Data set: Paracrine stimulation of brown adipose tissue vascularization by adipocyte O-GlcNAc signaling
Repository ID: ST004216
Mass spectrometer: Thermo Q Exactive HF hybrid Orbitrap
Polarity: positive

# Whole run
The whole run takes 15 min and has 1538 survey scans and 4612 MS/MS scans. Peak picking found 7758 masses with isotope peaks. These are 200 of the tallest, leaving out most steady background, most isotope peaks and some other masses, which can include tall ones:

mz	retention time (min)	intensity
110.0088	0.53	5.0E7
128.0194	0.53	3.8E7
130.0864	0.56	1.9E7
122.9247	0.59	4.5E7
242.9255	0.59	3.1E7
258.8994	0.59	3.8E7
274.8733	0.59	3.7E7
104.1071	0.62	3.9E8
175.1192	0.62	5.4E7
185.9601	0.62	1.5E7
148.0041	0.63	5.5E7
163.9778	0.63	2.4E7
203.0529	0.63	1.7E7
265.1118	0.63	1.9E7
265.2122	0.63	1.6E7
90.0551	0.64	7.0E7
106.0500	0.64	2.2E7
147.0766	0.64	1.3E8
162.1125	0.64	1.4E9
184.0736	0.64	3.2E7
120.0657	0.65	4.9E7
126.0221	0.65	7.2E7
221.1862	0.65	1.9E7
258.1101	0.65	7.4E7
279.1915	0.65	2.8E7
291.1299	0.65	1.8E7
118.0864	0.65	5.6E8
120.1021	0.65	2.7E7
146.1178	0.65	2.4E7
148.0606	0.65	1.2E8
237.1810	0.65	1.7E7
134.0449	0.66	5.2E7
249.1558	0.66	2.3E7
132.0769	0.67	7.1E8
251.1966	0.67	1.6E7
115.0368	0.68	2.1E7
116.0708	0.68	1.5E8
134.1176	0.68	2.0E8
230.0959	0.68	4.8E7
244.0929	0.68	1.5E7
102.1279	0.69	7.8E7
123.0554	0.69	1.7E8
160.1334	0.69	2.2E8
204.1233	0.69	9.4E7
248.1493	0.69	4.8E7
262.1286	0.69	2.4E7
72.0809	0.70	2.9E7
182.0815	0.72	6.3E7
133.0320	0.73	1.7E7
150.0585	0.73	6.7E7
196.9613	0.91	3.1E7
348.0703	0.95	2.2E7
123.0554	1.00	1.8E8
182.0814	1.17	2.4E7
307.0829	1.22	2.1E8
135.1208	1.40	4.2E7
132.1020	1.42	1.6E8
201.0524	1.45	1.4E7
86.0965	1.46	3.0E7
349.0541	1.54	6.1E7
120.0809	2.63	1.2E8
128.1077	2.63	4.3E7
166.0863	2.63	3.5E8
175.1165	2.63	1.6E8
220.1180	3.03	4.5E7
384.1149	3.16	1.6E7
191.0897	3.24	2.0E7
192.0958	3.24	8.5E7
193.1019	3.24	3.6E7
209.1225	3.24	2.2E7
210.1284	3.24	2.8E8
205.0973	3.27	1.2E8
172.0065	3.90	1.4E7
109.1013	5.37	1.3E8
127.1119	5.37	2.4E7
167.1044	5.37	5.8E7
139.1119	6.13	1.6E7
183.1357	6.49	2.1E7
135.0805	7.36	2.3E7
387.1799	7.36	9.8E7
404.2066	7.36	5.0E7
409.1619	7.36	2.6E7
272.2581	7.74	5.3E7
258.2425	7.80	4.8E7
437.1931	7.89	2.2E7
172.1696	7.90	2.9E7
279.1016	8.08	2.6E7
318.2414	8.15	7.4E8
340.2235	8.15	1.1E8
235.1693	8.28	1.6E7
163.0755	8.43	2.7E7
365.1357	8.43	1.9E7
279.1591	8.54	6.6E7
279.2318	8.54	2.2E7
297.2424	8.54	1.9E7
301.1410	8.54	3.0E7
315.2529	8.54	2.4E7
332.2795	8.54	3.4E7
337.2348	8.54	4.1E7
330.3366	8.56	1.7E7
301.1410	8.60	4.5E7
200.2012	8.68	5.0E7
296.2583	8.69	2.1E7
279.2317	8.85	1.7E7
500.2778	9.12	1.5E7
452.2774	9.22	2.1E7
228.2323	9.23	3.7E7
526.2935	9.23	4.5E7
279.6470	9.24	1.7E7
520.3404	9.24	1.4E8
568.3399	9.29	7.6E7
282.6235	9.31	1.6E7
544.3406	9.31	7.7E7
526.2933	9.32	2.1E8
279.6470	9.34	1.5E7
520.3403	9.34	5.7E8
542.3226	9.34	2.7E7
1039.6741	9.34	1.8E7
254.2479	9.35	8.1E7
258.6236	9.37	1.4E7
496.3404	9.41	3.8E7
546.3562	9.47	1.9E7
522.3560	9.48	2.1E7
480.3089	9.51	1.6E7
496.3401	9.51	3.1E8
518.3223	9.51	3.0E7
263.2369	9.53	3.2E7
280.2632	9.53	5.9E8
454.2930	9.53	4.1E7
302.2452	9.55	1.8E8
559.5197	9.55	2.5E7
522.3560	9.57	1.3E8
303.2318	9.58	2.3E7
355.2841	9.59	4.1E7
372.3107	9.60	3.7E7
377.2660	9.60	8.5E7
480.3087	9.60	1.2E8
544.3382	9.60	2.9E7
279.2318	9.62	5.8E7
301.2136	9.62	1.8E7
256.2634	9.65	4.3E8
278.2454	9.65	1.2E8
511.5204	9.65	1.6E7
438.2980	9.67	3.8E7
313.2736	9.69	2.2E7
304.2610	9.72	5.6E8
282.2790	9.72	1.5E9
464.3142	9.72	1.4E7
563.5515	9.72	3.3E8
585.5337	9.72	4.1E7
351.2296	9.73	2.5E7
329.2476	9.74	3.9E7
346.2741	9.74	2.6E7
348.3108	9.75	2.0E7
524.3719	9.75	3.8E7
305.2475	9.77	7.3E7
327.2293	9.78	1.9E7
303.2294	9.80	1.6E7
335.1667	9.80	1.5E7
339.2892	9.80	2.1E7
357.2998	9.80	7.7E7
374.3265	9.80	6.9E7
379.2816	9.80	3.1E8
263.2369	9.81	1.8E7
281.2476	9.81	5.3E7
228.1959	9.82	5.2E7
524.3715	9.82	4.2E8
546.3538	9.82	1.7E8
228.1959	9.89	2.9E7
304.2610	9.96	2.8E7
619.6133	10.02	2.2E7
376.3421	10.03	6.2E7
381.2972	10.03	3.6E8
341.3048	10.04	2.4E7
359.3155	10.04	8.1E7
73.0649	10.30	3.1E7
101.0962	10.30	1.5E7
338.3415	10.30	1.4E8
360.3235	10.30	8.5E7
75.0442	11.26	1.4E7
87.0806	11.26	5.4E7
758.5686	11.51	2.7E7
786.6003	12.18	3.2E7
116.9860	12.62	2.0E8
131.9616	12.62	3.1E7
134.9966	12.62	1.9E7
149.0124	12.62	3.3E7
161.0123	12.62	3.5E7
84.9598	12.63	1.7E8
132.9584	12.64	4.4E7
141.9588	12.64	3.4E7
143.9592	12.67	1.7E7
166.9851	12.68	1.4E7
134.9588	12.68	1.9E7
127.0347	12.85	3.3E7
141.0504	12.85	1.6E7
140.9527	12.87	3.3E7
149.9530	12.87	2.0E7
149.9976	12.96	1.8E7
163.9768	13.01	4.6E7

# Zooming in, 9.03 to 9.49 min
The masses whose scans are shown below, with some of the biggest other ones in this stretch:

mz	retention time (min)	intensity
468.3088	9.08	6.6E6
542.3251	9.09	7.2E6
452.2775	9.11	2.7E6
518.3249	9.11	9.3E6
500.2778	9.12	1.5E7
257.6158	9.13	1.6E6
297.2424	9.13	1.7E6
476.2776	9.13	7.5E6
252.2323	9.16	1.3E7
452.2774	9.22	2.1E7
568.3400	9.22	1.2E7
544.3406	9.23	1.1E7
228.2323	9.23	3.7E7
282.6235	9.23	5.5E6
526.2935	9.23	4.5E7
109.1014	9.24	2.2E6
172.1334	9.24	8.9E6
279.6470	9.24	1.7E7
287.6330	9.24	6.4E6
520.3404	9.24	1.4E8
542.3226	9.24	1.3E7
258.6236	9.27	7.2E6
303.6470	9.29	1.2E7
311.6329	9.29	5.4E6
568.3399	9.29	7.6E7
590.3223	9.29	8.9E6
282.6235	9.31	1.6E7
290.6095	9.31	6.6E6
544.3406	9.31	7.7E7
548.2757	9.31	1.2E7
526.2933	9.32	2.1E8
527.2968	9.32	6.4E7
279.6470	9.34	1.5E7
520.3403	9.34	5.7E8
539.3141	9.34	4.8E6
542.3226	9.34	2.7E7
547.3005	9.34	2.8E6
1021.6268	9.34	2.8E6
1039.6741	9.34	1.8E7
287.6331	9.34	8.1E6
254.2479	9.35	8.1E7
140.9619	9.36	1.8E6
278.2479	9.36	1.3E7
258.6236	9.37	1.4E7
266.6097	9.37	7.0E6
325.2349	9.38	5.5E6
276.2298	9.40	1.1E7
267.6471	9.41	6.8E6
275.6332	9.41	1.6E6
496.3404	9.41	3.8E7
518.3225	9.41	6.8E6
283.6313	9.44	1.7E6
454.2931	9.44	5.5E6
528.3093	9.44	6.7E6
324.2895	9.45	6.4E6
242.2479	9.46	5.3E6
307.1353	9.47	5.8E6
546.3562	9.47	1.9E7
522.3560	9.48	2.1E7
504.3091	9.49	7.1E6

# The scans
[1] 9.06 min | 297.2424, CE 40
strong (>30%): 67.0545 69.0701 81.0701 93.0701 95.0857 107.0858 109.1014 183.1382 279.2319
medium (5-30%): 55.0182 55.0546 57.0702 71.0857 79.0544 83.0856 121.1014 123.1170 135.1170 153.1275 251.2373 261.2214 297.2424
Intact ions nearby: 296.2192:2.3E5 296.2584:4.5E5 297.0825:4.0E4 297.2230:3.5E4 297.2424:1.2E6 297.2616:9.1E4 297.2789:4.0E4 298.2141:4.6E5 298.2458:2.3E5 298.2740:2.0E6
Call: The ion is C18H33O3+.
Peak assignments:
  55.0182 C3H3O+
  55.0546 C4H7+
  57.0702 C4H9+
  67.0545 C5H7+
  69.0701 C5H9+
  71.0857 C5H11+
  79.0544 C6H7+
  81.0701 C6H9+
  83.0856 C6H11+
  93.0701 C7H9+
  95.0857 C7H11+
  107.0858 C8H11+
  109.1014 C8H13+
  121.1014 C9H13+
  123.1170 C9H15+
  135.1170 C10H15+
  153.1275 C10H17O+
  183.1382 C11H19O2+
  251.2373 C17H31O+ (CH2O2 lost)
  261.2214 C18H29O+ (2 H2O lost)
  279.2319 C18H31O2+ (H2O lost)
  297.2424 C18H33O3+ (precursor)

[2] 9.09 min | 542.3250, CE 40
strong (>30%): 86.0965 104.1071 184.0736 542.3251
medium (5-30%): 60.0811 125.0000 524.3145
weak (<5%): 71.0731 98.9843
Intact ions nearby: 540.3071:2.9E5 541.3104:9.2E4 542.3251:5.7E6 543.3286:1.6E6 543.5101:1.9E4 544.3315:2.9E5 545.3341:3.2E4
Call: Level 3: LPC 20:5 | C28H48NO7P | [M+H]+. Double-bond position and branching are not determined.
Peak assignments:
  60.0811 C3H10N+
  86.0965 C5H12N+
  104.1071 C5H14NO+
  125.0000 C2H6O4P+
  184.0736 C5H15NO4P+
  524.3145 C28H47NO6P+ (H2O lost)
  542.3251 C28H49NO7P+ (precursor)

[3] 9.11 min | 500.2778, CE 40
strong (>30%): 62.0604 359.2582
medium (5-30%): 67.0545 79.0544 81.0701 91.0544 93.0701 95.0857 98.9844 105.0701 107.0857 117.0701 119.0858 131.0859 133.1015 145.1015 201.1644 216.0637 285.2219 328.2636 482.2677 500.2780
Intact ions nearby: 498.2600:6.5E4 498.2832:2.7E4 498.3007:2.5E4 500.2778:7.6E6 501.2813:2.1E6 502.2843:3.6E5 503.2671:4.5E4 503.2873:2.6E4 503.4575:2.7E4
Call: Lipid: LPE 20:5 (C25H42NO7P, [M+H]+).
Peak assignments:
  62.0604 C2H8NO+
  67.0545 C5H7+
  79.0544 C6H7+
  81.0701 C6H9+
  91.0544 C7H7+
  93.0701 C7H9+
  95.0857 C7H11+
  98.9844 H4O4P+
  105.0701 C8H9+
  107.0857 C8H11+
  117.0701 C9H9+
  119.0858 C9H11+
  131.0859 C10H11+
  133.1015 C10H13+
  145.1015 C11H13+
  201.1644 C15H21+
  216.0637 C5H15NO6P+
  285.2219 C20H29O+
  328.2636 C22H34NO+
  359.2582 C23H35O3+
  482.2677 C25H41NO6P+ (H2O lost)
  500.2780 C25H43NO7P+ (precursor)

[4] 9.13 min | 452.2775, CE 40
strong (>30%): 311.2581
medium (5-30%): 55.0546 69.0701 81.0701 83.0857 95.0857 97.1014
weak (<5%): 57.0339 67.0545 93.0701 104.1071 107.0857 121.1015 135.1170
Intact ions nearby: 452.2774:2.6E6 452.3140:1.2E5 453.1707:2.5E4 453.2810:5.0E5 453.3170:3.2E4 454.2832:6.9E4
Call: Fragments are those of a lysophosphatidylethanolamine. Mass fits LPE 16:1, C21H42NO7P, as [M+H]+. Double-bond position and branching are not determined.
Peak assignments:
  55.0546 C4H7+
  67.0545 C5H7+
  69.0701 C5H9+
  81.0701 C6H9+
  83.0857 C6H11+
  93.0701 C7H9+
  95.0857 C7H11+
  97.1014 C7H13+
  121.1015 C9H13+
  311.2581 C19H35O3+

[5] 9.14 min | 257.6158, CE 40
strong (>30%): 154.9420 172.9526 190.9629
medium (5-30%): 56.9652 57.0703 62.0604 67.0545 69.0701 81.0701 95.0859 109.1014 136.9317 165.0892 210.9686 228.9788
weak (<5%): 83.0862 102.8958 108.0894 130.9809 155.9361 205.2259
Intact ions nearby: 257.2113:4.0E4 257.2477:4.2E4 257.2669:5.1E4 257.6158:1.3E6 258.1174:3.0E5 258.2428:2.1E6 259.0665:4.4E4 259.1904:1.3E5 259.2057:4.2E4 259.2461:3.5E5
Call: Likely inorganic or metal-containing ion. The spectrum may be mixed.

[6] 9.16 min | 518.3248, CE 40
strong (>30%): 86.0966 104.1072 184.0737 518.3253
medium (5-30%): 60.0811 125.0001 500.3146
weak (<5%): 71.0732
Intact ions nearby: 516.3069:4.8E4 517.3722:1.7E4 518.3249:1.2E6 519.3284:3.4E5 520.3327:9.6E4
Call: Fragments are those of a lysophosphatidylcholine. Mass fits LPC 18:3, C26H48NO7P, as [M+H]+. The chain is known only by its carbons and double bonds.
Peak assignments:
  60.0811 C3H10N+
  86.0966 C5H12N+
  104.1072 C5H14NO+
  125.0001 C2H6O4P+
  184.0737 C5H15NO4P+
  500.3146 C26H47NO6P+ (H2O lost)
  518.3253 C26H49NO7P+ (precursor)

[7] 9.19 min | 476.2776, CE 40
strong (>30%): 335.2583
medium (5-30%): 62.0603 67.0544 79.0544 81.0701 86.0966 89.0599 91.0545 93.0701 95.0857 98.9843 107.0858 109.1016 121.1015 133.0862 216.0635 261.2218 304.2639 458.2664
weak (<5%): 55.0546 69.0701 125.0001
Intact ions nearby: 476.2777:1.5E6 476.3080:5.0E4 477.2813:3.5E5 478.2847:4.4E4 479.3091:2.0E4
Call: Fragments are those of a lysophosphatidylethanolamine. Mass fits LPE 18:3, C23H42NO7P, as [M+H]+.
Peak assignments:
  55.0546 C4H7+
  62.0603 C2H8NO+
  67.0544 C5H7+
  69.0701 C5H9+
  79.0544 C6H7+
  81.0701 C6H9+
  89.0599 C4H9O2+
  91.0545 C7H7+
  93.0701 C7H9+
  95.0857 C7H11+
  98.9843 H4O4P+
  107.0858 C8H11+
  109.1016 C8H13+
  121.1015 C9H13+
  133.0862 C6H13O3+
  216.0635 C5H15NO6P+
  261.2218 C18H29O+
  304.2639 C20H34NO+
  335.2583 C21H35O3+
  458.2664 C23H41NO6P+ (H2O lost)

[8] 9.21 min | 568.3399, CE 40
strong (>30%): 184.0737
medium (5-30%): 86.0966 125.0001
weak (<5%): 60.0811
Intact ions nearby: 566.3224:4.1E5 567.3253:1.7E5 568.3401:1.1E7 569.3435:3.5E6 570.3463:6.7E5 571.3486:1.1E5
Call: Lipid: LPC 22:6 (C30H50NO7P, [M+H]+). Double-bond position and branching are not determined.
Peak assignments:
  86.0966 C5H12N+
  125.0001 C2H6O4P+
  184.0737 C5H15NO4P+

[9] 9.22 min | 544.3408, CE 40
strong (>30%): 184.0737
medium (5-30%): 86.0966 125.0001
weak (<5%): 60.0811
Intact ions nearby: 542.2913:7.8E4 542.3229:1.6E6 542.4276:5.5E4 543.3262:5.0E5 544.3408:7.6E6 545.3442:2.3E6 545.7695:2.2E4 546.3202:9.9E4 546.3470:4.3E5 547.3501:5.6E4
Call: Lipid: LPC 20:4 (C28H50NO7P, [M+H]+). The chain is known only by its carbons and double bonds.
Peak assignments:
  86.0966 C5H12N+
  125.0001 C2H6O4P+
  184.0737 C5H15NO4P+

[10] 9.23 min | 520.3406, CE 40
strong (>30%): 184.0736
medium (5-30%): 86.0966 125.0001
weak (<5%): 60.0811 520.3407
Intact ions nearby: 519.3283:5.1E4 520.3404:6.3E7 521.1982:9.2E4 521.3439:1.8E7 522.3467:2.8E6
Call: [M+H]+ of LPC 18:2, C26H50NO7P (rule-based lipid annotation).
Peak assignments:
  86.0966 C5H12N+
  125.0001 C2H6O4P+
  184.0736 C5H15NO4P+
  520.3407 C26H51NO7P+ (precursor)

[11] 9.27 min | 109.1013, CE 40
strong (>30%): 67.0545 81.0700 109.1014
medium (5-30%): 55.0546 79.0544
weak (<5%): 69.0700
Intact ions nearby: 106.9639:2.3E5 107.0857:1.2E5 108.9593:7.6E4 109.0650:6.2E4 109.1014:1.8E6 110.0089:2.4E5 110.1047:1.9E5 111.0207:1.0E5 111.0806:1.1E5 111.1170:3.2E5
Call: The ion is C8H13+. May be an in-source fragment.
Peak assignments:
  55.0546 C4H7+ (C4H6 lost)
  67.0545 C5H7+ (C3H6 lost)
  69.0700 C5H9+ (C3H4 lost)
  79.0544 C6H7+ (C2H6 lost)
  81.0700 C6H9+ (C2H4 lost)
  109.1014 C8H13+ (precursor)

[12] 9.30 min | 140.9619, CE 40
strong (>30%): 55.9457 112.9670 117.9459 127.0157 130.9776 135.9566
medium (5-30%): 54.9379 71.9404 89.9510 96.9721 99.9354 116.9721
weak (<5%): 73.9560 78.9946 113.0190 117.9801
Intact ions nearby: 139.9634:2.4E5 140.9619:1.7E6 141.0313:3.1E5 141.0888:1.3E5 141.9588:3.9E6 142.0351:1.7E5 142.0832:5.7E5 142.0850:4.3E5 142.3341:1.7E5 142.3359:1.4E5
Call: Likely inorganic or metal-containing ion.

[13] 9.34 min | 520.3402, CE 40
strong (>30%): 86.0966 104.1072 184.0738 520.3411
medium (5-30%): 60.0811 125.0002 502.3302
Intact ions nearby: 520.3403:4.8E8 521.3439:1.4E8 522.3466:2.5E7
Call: Fragments are those of a lysophosphatidylcholine. Mass fits LPC 18:2, C26H50NO7P, as [M+H]+. Double-bond position and branching are not determined.
Peak assignments:
  60.0811 C3H10N+
  86.0966 C5H12N+
  104.1072 C5H14NO+
  125.0002 C2H6O4P+
  184.0738 C5H15NO4P+
  502.3302 C26H49NO6P+ (H2O lost)
  520.3411 C26H51NO7P+ (precursor)

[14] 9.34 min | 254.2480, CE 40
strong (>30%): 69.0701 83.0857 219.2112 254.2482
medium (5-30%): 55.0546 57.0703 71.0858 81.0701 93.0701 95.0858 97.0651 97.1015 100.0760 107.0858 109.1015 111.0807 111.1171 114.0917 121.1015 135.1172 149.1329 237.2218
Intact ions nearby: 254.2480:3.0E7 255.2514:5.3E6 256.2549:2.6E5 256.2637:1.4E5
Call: C16H32NO+; most likely C16H31NO as [M+H]+. No structure assigned. Likely class: Fatty Acyls.
Peak assignments:
  55.0546 C4H7+
  57.0703 C4H9+
  69.0701 C5H9+
  71.0858 C5H11+
  81.0701 C6H9+
  83.0857 C6H11+
  93.0701 C7H9+
  95.0858 C7H11+
  97.0651 C6H9O+
  97.1015 C7H13+
  100.0760 C5H10NO+
  107.0858 C8H11+
  109.1015 C8H13+
  111.0807 C7H11O+
  111.1171 C8H15+
  114.0917 C6H12NO+
  121.1015 C9H13+
  135.1172 C10H15+
  219.2112 C16H27+ (H2O + NH3 lost)
  237.2218 C16H29O+ (NH3 lost)
  254.2482 C16H32NO+ (precursor)

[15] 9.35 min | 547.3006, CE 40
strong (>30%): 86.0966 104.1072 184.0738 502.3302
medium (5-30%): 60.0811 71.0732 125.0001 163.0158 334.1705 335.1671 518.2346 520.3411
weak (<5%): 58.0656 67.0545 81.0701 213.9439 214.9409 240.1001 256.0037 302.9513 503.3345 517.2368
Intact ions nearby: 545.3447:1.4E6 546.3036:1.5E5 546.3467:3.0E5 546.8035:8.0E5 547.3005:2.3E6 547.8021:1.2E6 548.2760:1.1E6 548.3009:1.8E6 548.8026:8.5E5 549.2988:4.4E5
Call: No formula scored well. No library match.

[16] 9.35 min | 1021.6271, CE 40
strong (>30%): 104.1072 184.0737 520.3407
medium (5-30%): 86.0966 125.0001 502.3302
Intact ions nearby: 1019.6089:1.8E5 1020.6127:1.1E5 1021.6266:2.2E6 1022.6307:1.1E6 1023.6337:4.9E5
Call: No formula scored well. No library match.

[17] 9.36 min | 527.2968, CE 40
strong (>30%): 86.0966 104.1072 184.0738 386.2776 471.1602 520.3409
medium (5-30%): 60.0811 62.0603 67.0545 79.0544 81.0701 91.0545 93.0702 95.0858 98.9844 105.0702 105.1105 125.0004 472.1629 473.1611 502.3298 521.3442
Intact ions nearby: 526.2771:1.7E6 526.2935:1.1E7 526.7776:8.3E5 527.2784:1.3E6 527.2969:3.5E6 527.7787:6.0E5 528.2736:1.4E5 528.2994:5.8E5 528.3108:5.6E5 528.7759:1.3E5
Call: The ion is C27H45NO7P+. What was isolated is the M+1 isotope of that ion.

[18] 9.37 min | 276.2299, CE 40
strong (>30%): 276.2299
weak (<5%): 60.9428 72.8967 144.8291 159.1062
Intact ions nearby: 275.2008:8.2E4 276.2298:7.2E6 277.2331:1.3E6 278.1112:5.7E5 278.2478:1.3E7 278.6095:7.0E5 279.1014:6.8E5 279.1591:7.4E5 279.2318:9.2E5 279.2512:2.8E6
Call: The ion is C16H31NNaO+. This ion alone may not settle the call.

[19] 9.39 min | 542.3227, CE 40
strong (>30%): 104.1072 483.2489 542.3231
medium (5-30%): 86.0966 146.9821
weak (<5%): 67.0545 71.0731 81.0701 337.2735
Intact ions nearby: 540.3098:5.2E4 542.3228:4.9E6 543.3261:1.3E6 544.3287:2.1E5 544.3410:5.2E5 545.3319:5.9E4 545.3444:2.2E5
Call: Appears at about the same time as scan 13, and together they fit one molecule, C26H50NO7P, as [M+H]+ there and [M+Na]+ here. That would make the ion C26H50NNaO7P+.
Peak assignments:
  86.0966 C5H12N+
  104.1072 C5H14NO+
  146.9821 C2H5NaO4P+
  483.2489 C23H41NaO7P+ (C3H9N lost)
  542.3231 C26H50NNaO7P+ (precursor)

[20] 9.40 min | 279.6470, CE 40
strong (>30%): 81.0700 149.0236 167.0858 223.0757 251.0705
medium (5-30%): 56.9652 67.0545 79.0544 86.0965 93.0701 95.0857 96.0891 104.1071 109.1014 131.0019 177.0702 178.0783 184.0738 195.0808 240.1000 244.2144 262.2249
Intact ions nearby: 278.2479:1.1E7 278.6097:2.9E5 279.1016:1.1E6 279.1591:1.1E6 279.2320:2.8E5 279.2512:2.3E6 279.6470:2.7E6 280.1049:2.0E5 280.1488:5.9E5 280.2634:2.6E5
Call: Likely multiply charged ion. This ion alone may not settle the call. The spectrum may be mixed.

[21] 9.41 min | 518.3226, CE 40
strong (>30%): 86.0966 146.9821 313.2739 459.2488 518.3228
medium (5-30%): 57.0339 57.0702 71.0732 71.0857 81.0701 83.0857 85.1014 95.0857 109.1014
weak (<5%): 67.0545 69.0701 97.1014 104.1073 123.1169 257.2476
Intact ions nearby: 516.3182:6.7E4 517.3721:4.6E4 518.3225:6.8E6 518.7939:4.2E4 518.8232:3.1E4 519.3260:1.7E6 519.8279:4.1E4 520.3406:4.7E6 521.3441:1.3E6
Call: Likely the lipid LPC 16:0 (C24H50NO7P, [M+Na]+).
Peak assignments:
  57.0339 C3H5O+
  57.0702 C4H9+
  67.0545 C5H7+
  71.0857 C5H11+
  81.0701 C6H9+
  83.0857 C6H11+
  85.1014 C6H13+
  86.0966 C5H12N+
  95.0857 C7H11+
  109.1014 C8H13+
  146.9821 C2H5NaO4P+
  313.2739 C19H37O3+
  459.2488 C21H41NaO7P+ (C3H9N lost)
  518.3228 C24H50NNaO7P+ (precursor)

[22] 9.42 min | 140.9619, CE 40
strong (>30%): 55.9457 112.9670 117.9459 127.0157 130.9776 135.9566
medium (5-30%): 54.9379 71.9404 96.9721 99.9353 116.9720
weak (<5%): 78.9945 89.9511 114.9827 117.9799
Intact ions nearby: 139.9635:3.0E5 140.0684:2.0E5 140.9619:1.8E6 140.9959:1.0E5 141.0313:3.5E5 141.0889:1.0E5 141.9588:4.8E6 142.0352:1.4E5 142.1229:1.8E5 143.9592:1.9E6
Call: Likely inorganic or metal-containing ion.

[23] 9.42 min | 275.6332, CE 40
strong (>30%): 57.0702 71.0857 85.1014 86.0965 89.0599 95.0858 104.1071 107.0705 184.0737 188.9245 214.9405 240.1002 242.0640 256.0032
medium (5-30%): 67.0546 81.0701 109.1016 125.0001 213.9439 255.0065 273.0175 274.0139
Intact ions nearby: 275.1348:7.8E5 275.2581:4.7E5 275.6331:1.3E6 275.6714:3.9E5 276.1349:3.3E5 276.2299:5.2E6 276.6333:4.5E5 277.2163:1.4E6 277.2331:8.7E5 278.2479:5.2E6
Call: Likely multiply charged ion. This ion alone may not settle the call. The spectrum may be mixed.

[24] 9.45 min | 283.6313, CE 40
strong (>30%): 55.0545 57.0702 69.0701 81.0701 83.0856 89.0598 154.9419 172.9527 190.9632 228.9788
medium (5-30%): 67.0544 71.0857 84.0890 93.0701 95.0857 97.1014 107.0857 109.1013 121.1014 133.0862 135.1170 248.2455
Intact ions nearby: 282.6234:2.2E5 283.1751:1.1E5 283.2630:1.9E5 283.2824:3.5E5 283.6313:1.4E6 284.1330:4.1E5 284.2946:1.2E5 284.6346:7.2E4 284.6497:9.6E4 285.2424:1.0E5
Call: No formula scored well. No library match.

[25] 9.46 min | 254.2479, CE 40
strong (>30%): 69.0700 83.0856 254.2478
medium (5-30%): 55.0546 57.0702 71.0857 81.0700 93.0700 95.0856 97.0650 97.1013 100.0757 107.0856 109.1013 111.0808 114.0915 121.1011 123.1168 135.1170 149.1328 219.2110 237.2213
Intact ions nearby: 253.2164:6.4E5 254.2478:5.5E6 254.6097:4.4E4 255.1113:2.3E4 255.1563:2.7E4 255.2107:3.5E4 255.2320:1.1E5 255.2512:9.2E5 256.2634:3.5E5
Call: C16H32NO+; most likely C16H31NO as [M+H]+. No structure assigned. Likely class: Fatty Acyls.
Peak assignments:
  55.0546 C4H7+
  57.0702 C4H9+
  69.0700 C5H9+
  71.0857 C5H11+
  81.0700 C6H9+
  83.0856 C6H11+
  93.0700 C7H9+
  95.0856 C7H11+
  97.0650 C6H9O+
  97.1013 C7H13+
  100.0757 C5H10NO+
  107.0856 C8H11+
  109.1013 C8H13+
  111.0808 C7H11O+
  114.0915 C6H12NO+
  121.1011 C9H13+
  123.1168 C9H15+
  135.1170 C10H15+
  219.2110 C16H27+ (H2O + NH3 lost)
  237.2213 C16H29O+ (NH3 lost)
  254.2478 C16H32NO+ (precursor)

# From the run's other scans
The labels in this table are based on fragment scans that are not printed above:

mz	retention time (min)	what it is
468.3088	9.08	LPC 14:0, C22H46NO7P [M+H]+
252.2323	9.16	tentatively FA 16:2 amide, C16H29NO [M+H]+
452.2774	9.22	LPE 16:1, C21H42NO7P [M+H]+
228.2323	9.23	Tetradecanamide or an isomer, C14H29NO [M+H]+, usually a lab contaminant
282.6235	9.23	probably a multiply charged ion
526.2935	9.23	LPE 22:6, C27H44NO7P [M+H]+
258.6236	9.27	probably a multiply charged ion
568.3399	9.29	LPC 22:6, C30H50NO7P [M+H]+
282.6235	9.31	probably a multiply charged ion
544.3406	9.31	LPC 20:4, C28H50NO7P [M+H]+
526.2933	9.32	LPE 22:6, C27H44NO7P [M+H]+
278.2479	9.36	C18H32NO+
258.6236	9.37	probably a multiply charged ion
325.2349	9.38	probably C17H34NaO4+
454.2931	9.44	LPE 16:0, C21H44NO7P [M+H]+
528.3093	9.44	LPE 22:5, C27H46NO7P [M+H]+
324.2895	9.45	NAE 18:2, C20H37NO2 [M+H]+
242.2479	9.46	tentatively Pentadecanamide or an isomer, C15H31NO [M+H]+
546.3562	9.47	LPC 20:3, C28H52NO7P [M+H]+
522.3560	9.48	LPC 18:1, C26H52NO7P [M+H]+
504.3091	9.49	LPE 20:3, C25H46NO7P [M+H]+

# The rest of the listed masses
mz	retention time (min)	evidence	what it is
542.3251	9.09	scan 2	LPC 20:5, C28H48NO7P [M+H]+
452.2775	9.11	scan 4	LPE 16:1, C21H42NO7P [M+H]+
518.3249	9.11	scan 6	LPC 18:3, C26H48NO7P [M+H]+
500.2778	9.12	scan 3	LPE 20:5, C25H42NO7P [M+H]+
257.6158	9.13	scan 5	probably an inorganic or metal-containing ion
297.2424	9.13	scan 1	C18H33O3+
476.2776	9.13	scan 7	LPE 18:3, C23H42NO7P [M+H]+
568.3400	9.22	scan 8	LPC 22:6, C30H50NO7P [M+H]+
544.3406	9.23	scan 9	LPC 20:4, C28H50NO7P [M+H]+
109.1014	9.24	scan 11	C8H13+
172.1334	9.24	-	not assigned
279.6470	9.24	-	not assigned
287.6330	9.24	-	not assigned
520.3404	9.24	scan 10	LPC 18:2, C26H50NO7P [M+H]+
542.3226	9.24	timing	probably [M+Na]+ of the molecule that gives 520.3404 (LPC 18:2)
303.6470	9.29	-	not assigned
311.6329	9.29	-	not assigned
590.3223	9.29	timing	probably [M+Na]+ of the molecule that gives 568.3399 (LPC 22:6)
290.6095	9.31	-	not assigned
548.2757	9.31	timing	probably [M+Na]+ of the molecule that gives 526.2933 (LPE 22:6)
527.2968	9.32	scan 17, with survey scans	probably an isotope peak of 526.2933
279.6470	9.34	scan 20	probably a multiply charged ion
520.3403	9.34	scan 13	LPC 18:2, C26H50NO7P [M+H]+
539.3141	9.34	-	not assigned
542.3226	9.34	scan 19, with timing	probably [M+Na]+ of the molecule that gives 520.3403 (LPC 18:2)
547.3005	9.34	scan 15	not assigned
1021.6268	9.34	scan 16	not assigned
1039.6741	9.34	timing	probably [2M+H]+ of the molecule that gives 520.3403 (LPC 18:2)
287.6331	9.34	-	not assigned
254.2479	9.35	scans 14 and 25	probably C16H31NO [M+H]+
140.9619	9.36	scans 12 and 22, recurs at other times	probably an inorganic or metal-containing ion (perhaps background, or a peak's tail)
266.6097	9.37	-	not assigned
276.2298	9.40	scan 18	probably C16H31NNaO+
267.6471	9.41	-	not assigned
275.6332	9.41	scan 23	probably a multiply charged ion
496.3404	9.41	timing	probably [M+H]+ of the molecule that gives 518.3225 (likely LPC 16:0)
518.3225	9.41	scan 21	likely LPC 16:0, C24H50NO7P [M+Na]+
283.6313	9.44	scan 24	not assigned
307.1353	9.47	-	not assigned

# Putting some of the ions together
- At 9.24 min, 2 masses probably come from one molecule, LPC 18:2 (C26H50NO7P): 520.3404 [M+H]+ and 542.3226 [M+Na]+.
- At 9.29 min, 2 masses probably come from one molecule, LPC 22:6 (C30H50NO7P): 568.3399 [M+H]+ and 590.3223 [M+Na]+.
- At 9.32 min, 2 masses probably come from one molecule, LPE 22:6 (C27H44NO7P): 526.2933 [M+H]+ and 548.2757 [M+Na]+.
- At 9.34 min, 3 masses probably come from one molecule, LPC 18:2 (C26H50NO7P): 520.3403 [M+H]+, 542.3226 [M+Na]+ and 1039.6741 [2M+H]+.
- At 9.41 min, 2 masses probably come from one molecule, likely LPC 16:0 (C24H50NO7P): 518.3225 [M+Na]+ and 496.3404 [M+H]+.